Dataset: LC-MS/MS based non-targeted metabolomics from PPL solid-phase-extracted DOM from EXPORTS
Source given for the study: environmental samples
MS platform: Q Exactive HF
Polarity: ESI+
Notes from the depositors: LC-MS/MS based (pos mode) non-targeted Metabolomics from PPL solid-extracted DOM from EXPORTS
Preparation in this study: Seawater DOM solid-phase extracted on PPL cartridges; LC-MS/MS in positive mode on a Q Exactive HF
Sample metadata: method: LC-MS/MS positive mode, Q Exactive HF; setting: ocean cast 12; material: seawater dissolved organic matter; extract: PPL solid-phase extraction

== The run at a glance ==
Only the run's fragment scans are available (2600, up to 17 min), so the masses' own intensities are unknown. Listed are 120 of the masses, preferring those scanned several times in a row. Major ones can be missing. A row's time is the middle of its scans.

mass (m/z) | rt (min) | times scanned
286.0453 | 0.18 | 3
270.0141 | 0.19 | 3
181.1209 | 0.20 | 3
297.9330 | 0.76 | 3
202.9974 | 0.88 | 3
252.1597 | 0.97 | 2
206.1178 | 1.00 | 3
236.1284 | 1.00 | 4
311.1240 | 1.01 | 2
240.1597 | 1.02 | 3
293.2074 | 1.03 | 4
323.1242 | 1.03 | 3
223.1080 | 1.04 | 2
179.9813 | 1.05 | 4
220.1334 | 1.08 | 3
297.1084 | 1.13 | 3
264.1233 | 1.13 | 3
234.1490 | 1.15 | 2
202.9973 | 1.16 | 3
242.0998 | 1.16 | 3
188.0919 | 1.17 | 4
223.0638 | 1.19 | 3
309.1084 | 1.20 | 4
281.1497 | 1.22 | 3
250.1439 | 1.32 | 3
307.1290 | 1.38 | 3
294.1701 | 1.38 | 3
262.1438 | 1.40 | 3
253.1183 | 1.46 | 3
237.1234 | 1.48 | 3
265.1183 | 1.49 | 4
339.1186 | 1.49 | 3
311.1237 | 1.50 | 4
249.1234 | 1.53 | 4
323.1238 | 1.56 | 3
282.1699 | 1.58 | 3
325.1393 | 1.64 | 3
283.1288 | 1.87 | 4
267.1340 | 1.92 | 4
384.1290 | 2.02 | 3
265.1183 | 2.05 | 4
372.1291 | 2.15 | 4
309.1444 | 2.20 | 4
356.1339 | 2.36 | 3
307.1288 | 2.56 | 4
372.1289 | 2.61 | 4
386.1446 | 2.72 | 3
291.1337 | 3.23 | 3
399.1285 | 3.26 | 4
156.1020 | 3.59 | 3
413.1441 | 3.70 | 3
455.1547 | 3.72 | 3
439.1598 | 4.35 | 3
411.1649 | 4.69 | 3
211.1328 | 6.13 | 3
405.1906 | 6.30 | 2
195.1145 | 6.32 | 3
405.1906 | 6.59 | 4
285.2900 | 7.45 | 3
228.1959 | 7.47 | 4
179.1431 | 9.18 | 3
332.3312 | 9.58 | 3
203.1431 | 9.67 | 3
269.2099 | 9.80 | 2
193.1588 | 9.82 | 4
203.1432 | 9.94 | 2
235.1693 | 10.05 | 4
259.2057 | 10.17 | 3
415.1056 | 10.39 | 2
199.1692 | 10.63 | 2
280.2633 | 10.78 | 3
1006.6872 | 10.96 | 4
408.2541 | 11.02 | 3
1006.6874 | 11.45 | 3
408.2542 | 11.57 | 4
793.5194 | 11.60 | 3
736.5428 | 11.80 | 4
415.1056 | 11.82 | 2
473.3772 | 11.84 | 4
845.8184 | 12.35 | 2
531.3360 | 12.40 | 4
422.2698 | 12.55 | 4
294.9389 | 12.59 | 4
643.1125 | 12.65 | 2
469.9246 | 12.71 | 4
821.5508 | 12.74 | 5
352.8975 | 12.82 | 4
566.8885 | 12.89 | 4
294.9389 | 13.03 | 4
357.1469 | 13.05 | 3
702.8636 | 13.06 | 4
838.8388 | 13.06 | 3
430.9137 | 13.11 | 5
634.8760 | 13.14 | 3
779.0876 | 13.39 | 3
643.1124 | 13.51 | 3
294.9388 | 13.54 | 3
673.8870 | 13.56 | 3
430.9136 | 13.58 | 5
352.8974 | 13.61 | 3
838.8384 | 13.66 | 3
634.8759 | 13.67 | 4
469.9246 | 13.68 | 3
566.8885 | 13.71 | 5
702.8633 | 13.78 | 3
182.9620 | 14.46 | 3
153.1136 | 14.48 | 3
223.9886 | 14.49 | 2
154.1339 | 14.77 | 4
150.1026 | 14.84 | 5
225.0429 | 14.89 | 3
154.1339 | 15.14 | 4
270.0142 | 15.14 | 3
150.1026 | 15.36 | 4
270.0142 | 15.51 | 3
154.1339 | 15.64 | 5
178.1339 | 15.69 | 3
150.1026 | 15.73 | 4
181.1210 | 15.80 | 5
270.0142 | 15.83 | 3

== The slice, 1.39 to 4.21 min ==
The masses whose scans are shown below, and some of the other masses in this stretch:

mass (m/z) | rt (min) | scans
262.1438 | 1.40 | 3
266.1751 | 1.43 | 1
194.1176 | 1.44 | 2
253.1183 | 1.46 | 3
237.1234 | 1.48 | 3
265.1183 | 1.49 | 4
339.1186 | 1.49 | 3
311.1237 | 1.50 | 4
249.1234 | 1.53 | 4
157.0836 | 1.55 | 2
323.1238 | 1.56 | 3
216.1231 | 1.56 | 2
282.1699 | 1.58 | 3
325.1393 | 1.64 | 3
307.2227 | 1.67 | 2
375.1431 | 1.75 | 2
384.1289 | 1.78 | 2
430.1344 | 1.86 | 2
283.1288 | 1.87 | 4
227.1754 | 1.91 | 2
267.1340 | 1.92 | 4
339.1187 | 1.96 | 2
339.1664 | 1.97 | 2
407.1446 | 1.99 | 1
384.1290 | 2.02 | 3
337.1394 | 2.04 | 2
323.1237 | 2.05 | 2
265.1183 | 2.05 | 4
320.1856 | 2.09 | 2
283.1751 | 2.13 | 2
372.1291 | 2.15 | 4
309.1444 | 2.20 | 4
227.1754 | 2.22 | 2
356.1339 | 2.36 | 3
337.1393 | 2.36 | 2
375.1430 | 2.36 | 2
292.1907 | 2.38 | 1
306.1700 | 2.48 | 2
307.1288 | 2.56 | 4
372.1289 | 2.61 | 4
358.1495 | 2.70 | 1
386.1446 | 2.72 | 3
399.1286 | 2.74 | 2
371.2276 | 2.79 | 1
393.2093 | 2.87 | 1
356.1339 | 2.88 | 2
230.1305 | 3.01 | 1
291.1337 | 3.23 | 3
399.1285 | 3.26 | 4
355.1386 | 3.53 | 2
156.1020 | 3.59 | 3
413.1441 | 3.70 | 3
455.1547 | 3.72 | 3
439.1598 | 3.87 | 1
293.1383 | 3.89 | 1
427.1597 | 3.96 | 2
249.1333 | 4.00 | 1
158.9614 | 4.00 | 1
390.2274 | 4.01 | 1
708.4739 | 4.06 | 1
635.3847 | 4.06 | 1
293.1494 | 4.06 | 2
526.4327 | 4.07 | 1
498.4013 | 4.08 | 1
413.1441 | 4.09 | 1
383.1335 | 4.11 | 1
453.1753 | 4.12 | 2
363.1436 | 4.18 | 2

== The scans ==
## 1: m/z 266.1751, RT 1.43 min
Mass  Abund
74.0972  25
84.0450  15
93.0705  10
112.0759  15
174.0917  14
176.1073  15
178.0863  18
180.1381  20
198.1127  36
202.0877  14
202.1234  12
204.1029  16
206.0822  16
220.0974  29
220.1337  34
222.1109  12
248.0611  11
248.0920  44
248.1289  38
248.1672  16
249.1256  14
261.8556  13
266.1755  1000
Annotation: Likely formula C15H23NO3 ([M+H]+, ion C15H24NO3+).

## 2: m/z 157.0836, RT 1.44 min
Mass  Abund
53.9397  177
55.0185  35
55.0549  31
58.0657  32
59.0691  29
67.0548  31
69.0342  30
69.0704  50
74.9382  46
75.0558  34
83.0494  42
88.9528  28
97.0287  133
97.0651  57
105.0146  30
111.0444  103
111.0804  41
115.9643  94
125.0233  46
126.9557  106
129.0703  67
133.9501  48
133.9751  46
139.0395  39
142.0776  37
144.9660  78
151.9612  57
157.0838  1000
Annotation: By mass alone: 111.0444 C6H7O2+, 97.0287 C5H5O2+, 83.0494 C5H7O+. No formula scored well. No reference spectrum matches.

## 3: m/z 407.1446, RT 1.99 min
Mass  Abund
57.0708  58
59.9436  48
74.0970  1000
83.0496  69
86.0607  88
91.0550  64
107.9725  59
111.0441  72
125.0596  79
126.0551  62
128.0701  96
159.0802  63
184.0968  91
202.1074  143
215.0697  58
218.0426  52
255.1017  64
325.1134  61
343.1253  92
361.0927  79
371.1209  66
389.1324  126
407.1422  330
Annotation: By mass alone: 126.0551 C6H8NO2+, 125.0596 C7H9O2+, 111.0441 C6H7O2+, 91.0550 C7H7+, 86.0607 C4H8NO+, 83.0496 C5H7O+, 74.0970 C4H12N+. No formula scored well. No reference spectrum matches.

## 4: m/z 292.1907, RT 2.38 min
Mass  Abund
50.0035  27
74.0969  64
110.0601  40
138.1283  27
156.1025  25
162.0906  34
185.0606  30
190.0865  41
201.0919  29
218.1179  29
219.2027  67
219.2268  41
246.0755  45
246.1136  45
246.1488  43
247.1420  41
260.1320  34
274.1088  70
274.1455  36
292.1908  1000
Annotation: Likely formula C17H25NO3 ([M+H]+, ion C17H26NO3+).

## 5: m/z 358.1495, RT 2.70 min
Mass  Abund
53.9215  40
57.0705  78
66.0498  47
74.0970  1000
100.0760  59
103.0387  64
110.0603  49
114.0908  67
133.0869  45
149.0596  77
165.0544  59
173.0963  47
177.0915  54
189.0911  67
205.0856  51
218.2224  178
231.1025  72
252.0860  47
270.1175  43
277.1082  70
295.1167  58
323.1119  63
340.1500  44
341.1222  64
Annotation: Best ion formula, uncertain: C16H24NO8+.
Assigned peaks: 57.0705: C4H9+ | 103.0387: C4H7O3+ | 133.0869: C6H13O3+ | 149.0596: C9H9O2+ | 165.0544: C9H9O3+ | 173.0963: C12H13O+ | 177.0915: C11H13O2+ | 189.0911: C12H13O2+ | 205.0856: C12H13O3+ | 231.1025: C14H15O3+ | 277.1082: C15H17O5+

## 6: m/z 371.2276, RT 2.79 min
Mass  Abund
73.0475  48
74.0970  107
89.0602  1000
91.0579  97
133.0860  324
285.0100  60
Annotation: Likely Octaethylene glycol, OCCOCCOCCOCCOCCOCCOCCOCCO (C16H34O9, [M+H]+).
Assigned peaks: 89.0602: C4H9O2+ | 133.0860: C6H13O3+
Possible structures for C16H34O9 [M+H]+ (probability): 75% Octaethylene glycol, OCCOCCOCCOCCOCCOCCOCCOCCO | 25% other

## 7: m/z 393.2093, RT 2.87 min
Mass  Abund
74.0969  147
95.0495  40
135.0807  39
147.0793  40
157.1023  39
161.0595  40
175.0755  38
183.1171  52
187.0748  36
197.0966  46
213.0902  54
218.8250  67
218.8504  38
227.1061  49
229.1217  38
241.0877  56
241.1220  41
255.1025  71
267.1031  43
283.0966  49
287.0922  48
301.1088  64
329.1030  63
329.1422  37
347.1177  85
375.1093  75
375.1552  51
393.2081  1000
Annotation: Elutes with scan 6, and the two masses fit one molecule, C16H34O9, as [M+H]+ there and [M+Na]+ here. From this scan alone: By mass alone: 135.0807 C9H11O+, 95.0495 C6H7O+, 74.0969 C4H12N+. No formula scored well. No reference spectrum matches.

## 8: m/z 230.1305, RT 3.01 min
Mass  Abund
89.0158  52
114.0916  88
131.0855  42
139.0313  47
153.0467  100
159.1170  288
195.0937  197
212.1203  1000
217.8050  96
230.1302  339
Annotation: Losses from the precursor: H2O to 212.1203, H2O + NH3 to 195.0937. By mass alone: 159.1170 C12H15+, 114.0916 C6H12NO+. No formula scored well. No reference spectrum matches.

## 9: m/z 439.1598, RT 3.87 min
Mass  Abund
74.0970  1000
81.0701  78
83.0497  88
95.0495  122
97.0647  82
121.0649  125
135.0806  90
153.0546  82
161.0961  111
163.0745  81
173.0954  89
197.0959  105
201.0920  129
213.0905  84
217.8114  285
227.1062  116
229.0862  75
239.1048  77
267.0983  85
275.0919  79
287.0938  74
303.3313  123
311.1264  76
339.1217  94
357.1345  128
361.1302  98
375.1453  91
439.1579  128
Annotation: Best ion formula, uncertain: C21H27O10+. Much of the strong signal is not assigned to this ion.

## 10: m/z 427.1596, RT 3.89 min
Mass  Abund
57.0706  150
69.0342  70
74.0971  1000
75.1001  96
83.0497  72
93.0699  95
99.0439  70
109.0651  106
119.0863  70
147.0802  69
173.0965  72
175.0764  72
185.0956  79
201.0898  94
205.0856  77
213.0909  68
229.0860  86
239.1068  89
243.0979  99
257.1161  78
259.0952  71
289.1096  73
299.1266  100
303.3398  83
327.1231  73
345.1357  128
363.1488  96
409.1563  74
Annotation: Ion formula C20H27O10+; adduct and structure open. A better scan would help confirm this. Much of the strong signal is not assigned to this ion.

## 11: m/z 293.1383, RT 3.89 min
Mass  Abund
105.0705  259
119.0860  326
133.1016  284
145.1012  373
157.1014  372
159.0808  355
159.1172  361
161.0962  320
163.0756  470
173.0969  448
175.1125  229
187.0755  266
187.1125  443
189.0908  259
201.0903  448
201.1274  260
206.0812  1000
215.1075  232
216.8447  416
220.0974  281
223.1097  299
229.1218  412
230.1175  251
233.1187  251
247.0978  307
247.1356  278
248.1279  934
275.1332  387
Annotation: Likely formula C16H20O5 ([M+H]+, ion C16H21O5+).
Assigned peaks: 105.0705: C8H9+ | 119.0860: C9H11+ | 133.1016: C10H13+ | 145.1012: C11H13+ | 157.1014: C12H13+ | 159.0808: C11H11O+ | 159.1172: C12H15+ | 161.0962: C11H13O+ | 163.0756: C10H11O2+ | 173.0969: C12H13O+ | 175.1125: C12H15O+ | 187.0755: C12H11O2+ | 187.1125: C13H15O+ | 189.0908: C12H13O2+ | 201.1274: C14H17O+ (loss of C2H4O4) | 215.1075: C14H15O2+ (loss of C2H6O3) | 233.1187: C14H17O3+ (loss of C2H4O2) | 247.0978: C14H15O4+ (loss of C2H6O)

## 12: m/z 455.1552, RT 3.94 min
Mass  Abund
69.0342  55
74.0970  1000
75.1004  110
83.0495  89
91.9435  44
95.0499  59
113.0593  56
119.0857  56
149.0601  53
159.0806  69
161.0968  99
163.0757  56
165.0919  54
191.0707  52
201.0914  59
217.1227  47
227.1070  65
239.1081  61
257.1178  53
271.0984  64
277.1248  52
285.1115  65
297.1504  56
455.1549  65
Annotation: By mass alone: 165.0919 C10H13O2+, 119.0857 C9H11+, 95.0499 C6H7O+, 83.0495 C5H7O+, 74.0970 C4H12N+, 69.0342 C4H5O+. No formula scored well. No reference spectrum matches.

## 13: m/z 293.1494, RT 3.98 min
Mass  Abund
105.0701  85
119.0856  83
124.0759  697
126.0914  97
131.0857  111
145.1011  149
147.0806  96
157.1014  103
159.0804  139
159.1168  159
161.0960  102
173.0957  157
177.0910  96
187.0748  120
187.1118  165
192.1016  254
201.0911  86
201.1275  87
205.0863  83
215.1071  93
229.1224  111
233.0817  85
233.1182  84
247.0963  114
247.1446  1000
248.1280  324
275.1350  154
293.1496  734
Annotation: Best ion formula, uncertain: C15H21N2O4+.
Assigned peaks: 105.0701: C8H9+ | 119.0856: C9H11+ | 124.0759: C7H10NO+ | 126.0914: C7H12NO+ | 131.0857: C10H11+ | 145.1011: C11H13+ | 147.0806: C10H11O+ | 157.1014: C12H13+ | 159.0804: C11H11O+ | 159.1168: C12H15+ | 161.0960: C11H13O+ | 173.0957: C12H13O+ | 177.0910: C11H13O2+ | 187.1118: C13H15O+ | 192.1016: C11H14NO2+ | 201.0911: C13H13O2+ (loss of C2H8N2O2) | 201.1275: C14H17O+ (loss of CH4N2O3) | 205.0863: C12H13O3+ (loss of C3H8N2O) | 215.1071: C14H15O2+ (loss of CH6N2O2) | 233.0817: C13H13O4+ (loss of C2H8N2) | 233.1182: C14H17O3+ (loss of CH4N2O) | 247.0963: C14H15O4+ (loss of CH6N2) | 247.1446: C14H19N2O2+ (loss of CH2O2) | 248.1280: C14H18NO3+ (loss of CH3NO) | 293.1496: C15H21N2O4+ precursor
Possible structures for C15H20N2O4 [M+H]+ (probability): 37% Epiderstatin, CC1CC(C)C(O)=NC1=CC(=O)CC1CC(=O)N=C(O)C1 | 63% other

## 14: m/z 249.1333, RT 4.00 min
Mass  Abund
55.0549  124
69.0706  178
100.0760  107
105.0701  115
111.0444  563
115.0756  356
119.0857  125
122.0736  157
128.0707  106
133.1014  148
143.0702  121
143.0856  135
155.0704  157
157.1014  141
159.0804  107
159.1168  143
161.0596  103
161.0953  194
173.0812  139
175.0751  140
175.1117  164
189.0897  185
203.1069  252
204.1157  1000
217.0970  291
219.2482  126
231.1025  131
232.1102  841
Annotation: Ion formula C11H21O6+; adduct and structure open. A better scan would help confirm this.

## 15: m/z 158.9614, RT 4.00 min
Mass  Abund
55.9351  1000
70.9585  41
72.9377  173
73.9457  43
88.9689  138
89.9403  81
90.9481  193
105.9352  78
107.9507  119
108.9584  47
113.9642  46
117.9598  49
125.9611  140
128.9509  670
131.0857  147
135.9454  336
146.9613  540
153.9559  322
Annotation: Likely salt cluster ion.

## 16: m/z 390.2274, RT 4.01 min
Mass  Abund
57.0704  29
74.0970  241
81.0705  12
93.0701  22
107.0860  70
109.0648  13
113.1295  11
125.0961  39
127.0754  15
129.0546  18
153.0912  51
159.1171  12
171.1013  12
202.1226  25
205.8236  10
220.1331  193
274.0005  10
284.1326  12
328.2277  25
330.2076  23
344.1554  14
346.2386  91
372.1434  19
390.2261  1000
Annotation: Losses from the precursor: CO2 to 346.2386. Candidate ion formulas, none certain: C22H32NO5+, score 0.84. Assuming C22H32NO5+: assigned ions: 346.2386 C21H32NO3+, 330.2076 C20H28NO3+, 328.2277 C21H30NO2+, 220.1331 C13H18NO2+, 202.1226 C13H16NO+, 171.1013 C9H15O3+, 159.1171 C12H15+, 153.0912 C9H13O2+, 129.0546 C6H9O3+, 127.0754 C7H11O2+, 125.0961 C8H13O+, 109.0648 C7H9O+, 107.0860 C8H11+, 93.0701 C7H9+, 81.0705 C6H9+, 74.0970 C4H12N+, 57.0704 C4H9+. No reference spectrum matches.

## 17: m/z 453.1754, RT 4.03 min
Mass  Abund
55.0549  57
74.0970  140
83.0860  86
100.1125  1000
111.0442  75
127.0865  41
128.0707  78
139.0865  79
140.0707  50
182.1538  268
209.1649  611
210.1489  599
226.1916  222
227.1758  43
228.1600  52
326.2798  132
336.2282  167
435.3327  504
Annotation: By mass alone: 140.0707 C7H10NO2+, 139.0865 C7H11N2O+, 128.0707 C6H10NO2+, 111.0442 C6H7O2+, 100.1125 C6H14N+, 83.0860 C6H11+, 74.0970 C4H12N+, 55.0549 C4H7+. No formula scored well. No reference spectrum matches.

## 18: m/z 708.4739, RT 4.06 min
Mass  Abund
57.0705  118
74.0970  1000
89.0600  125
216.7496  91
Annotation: By mass alone: 89.0600 C4H9O2+, 74.0970 C4H12N+, 57.0705 C4H9+. No formula scored well. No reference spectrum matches.

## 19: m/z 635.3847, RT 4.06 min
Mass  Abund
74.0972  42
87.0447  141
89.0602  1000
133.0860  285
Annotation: Likely HO-PEG14-OH, OCCOCCOCCOCCOCCOCCOCCOCCOCCOCCOCCOCCOCCOCCO (C28H58O15, [M+H]+). Class: Organooxygen compounds.
Assigned peaks: 87.0447: C4H7O2+ | 89.0602: C4H9O2+ | 133.0860: C6H13O3+
Possible structures for C28H58O15 [M+H]+ (probability): 83% HO-PEG14-OH, OCCOCCOCCOCCOCCOCCOCCOCCOCCOCCOCCOCCOCCOCCO | 17% other

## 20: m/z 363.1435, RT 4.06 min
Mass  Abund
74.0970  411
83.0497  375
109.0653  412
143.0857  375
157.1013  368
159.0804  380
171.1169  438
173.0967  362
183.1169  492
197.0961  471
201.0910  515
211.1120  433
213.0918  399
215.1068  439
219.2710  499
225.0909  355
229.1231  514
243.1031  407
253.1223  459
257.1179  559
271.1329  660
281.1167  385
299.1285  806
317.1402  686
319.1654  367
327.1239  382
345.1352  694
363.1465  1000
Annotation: Likely formula C19H22O7 ([M+H]+, ion C19H23O7+).
Assigned peaks: 83.0497: C5H7O+ | 109.0653: C7H9O+ | 143.0857: C11H11+ | 157.1013: C12H13+ | 159.0804: C11H11O+ | 171.1169: C13H15+ | 173.0967: C12H13O+ | 183.1169: C14H15+ | 197.0961: C14H13O+ | 201.0910: C13H13O2+ | 211.1120: C15H15O+ | 213.0918: C14H13O2+ | 215.1068: C14H15O2+ | 225.0909: C15H13O2+ | 229.1231: C15H17O2+ | 243.1031: C15H15O3+ | 253.1223: C17H17O2+ | 257.1179: C16H17O3+ | 271.1329: C17H19O3+ (loss of C2H4O4) | 299.1285: C18H19O4+ (loss of CH2O2 + H2O) | 317.1402: C18H21O5+ (loss of CH2O2) | 327.1239: C19H19O5+ (loss of 2 H2O) | 345.1352: C19H21O6+ (loss of H2O) | 363.1465: C19H23O7+ precursor
Possible structures for C19H22O7 [M+H]+ (probability): 28% Nagilactone C, CC(C)c1oc(=O)cc2c1C(O)C1OC(=O)C3(C)C(O)C4OC4C2(C)C13 | 72% other

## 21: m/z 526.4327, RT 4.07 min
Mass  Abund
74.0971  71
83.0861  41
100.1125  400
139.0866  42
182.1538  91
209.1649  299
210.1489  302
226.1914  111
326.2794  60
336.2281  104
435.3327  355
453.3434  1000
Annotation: By mass alone: 100.1125 C6H14N+, 74.0971 C4H12N+. No formula scored well. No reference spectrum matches.

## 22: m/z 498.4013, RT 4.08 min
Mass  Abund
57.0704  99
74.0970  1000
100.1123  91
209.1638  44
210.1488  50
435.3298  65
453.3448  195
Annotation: Losses from the precursor: C2H7N to 453.3448. By mass alone: 100.1123 C6H14N+, 74.0970 C4H12N+, 57.0704 C4H9+. No formula scored well. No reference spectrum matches.

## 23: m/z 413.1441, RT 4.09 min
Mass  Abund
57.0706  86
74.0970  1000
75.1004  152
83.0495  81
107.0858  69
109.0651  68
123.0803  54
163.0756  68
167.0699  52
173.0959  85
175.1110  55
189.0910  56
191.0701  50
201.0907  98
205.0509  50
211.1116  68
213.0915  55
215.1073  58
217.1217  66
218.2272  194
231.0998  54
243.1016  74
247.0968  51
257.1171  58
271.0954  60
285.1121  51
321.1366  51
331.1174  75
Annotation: Ion formula C19H25O10+; adduct and structure open. A better scan would help confirm this. Much of the strong signal is not assigned to this ion.

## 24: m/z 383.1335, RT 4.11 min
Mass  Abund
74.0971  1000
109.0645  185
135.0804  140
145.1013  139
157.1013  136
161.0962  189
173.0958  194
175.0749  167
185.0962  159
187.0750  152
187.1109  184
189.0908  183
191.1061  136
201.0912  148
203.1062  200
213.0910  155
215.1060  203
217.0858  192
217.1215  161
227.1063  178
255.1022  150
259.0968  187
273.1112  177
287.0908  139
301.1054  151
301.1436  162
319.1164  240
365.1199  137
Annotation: Likely formula C18H22O9 ([M+H]+, ion C18H23O9+).

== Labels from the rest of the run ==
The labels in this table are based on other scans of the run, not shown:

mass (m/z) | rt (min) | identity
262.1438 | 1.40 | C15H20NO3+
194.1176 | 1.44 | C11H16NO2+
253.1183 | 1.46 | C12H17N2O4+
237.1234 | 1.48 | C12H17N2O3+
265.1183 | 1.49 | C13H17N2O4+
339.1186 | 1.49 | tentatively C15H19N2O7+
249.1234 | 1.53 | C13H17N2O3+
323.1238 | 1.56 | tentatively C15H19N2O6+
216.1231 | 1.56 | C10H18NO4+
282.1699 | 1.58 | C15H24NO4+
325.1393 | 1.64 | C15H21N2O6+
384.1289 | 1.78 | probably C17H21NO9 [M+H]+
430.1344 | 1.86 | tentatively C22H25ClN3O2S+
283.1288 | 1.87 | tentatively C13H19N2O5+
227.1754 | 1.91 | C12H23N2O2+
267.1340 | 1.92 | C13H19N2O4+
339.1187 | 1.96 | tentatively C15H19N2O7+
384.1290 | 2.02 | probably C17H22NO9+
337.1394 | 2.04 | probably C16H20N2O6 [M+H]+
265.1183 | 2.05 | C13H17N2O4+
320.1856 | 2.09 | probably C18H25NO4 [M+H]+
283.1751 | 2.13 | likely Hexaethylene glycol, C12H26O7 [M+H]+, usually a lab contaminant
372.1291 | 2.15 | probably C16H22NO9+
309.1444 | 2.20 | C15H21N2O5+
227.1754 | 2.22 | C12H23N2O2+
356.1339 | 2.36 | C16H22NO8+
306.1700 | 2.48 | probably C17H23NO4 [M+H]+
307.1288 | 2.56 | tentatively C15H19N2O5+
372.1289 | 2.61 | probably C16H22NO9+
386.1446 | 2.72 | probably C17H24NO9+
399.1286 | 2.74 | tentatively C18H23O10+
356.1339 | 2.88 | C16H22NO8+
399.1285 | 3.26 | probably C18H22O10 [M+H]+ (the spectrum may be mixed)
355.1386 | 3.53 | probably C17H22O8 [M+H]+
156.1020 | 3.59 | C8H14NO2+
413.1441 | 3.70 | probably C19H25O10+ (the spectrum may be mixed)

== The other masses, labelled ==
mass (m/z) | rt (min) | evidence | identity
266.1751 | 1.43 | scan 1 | probably C15H23NO3 [M+H]+
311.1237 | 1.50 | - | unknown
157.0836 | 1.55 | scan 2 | unknown
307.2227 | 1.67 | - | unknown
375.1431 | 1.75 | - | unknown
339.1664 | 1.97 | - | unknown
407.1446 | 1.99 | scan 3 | unknown
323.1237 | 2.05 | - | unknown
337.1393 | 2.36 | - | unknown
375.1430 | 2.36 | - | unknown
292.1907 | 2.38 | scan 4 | probably C17H25NO3 [M+H]+
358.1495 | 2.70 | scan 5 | tentatively C16H24NO8+
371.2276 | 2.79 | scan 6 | likely Octaethylene glycol, C16H34O9 [M+H]+, usually a lab contaminant
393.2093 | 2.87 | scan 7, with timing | probably [M+Na]+ of the molecule that gives 371.2276 (likely Octaethylene glycol), usually a lab contaminant
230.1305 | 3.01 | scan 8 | unknown
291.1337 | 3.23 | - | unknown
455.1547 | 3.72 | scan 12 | unknown
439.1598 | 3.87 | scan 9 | tentatively C21H27O10+ (the spectrum may be mixed)
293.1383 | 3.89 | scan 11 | probably C16H20O5 [M+H]+
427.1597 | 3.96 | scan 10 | probably C20H27O10+ (the spectrum may be mixed)
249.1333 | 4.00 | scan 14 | probably C11H21O6+
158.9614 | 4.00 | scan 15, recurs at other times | probably a salt cluster ion (perhaps background, or a peak's tail)
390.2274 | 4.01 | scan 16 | unknown
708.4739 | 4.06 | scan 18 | unknown
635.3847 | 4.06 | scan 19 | likely HO-PEG14-OH, C28H58O15 [M+H]+, usually a lab contaminant
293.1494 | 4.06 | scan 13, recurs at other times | tentatively C15H21N2O4+ (perhaps background, or a peak's tail)
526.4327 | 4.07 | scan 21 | unknown
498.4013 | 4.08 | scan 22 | unknown
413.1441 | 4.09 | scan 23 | probably C19H25O10+ (the spectrum may be mixed)
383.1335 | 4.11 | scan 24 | probably C18H22O9 [M+H]+
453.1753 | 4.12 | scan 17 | unknown
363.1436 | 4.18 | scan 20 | probably C19H22O7 [M+H]+

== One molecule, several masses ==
- At 2.79 min, 2 masses probably come from one molecule, likely Octaethylene glycol (C16H34O9), usually a lab contaminant: 371.2276 [M+H]+ and 393.2093 [M+Na]+.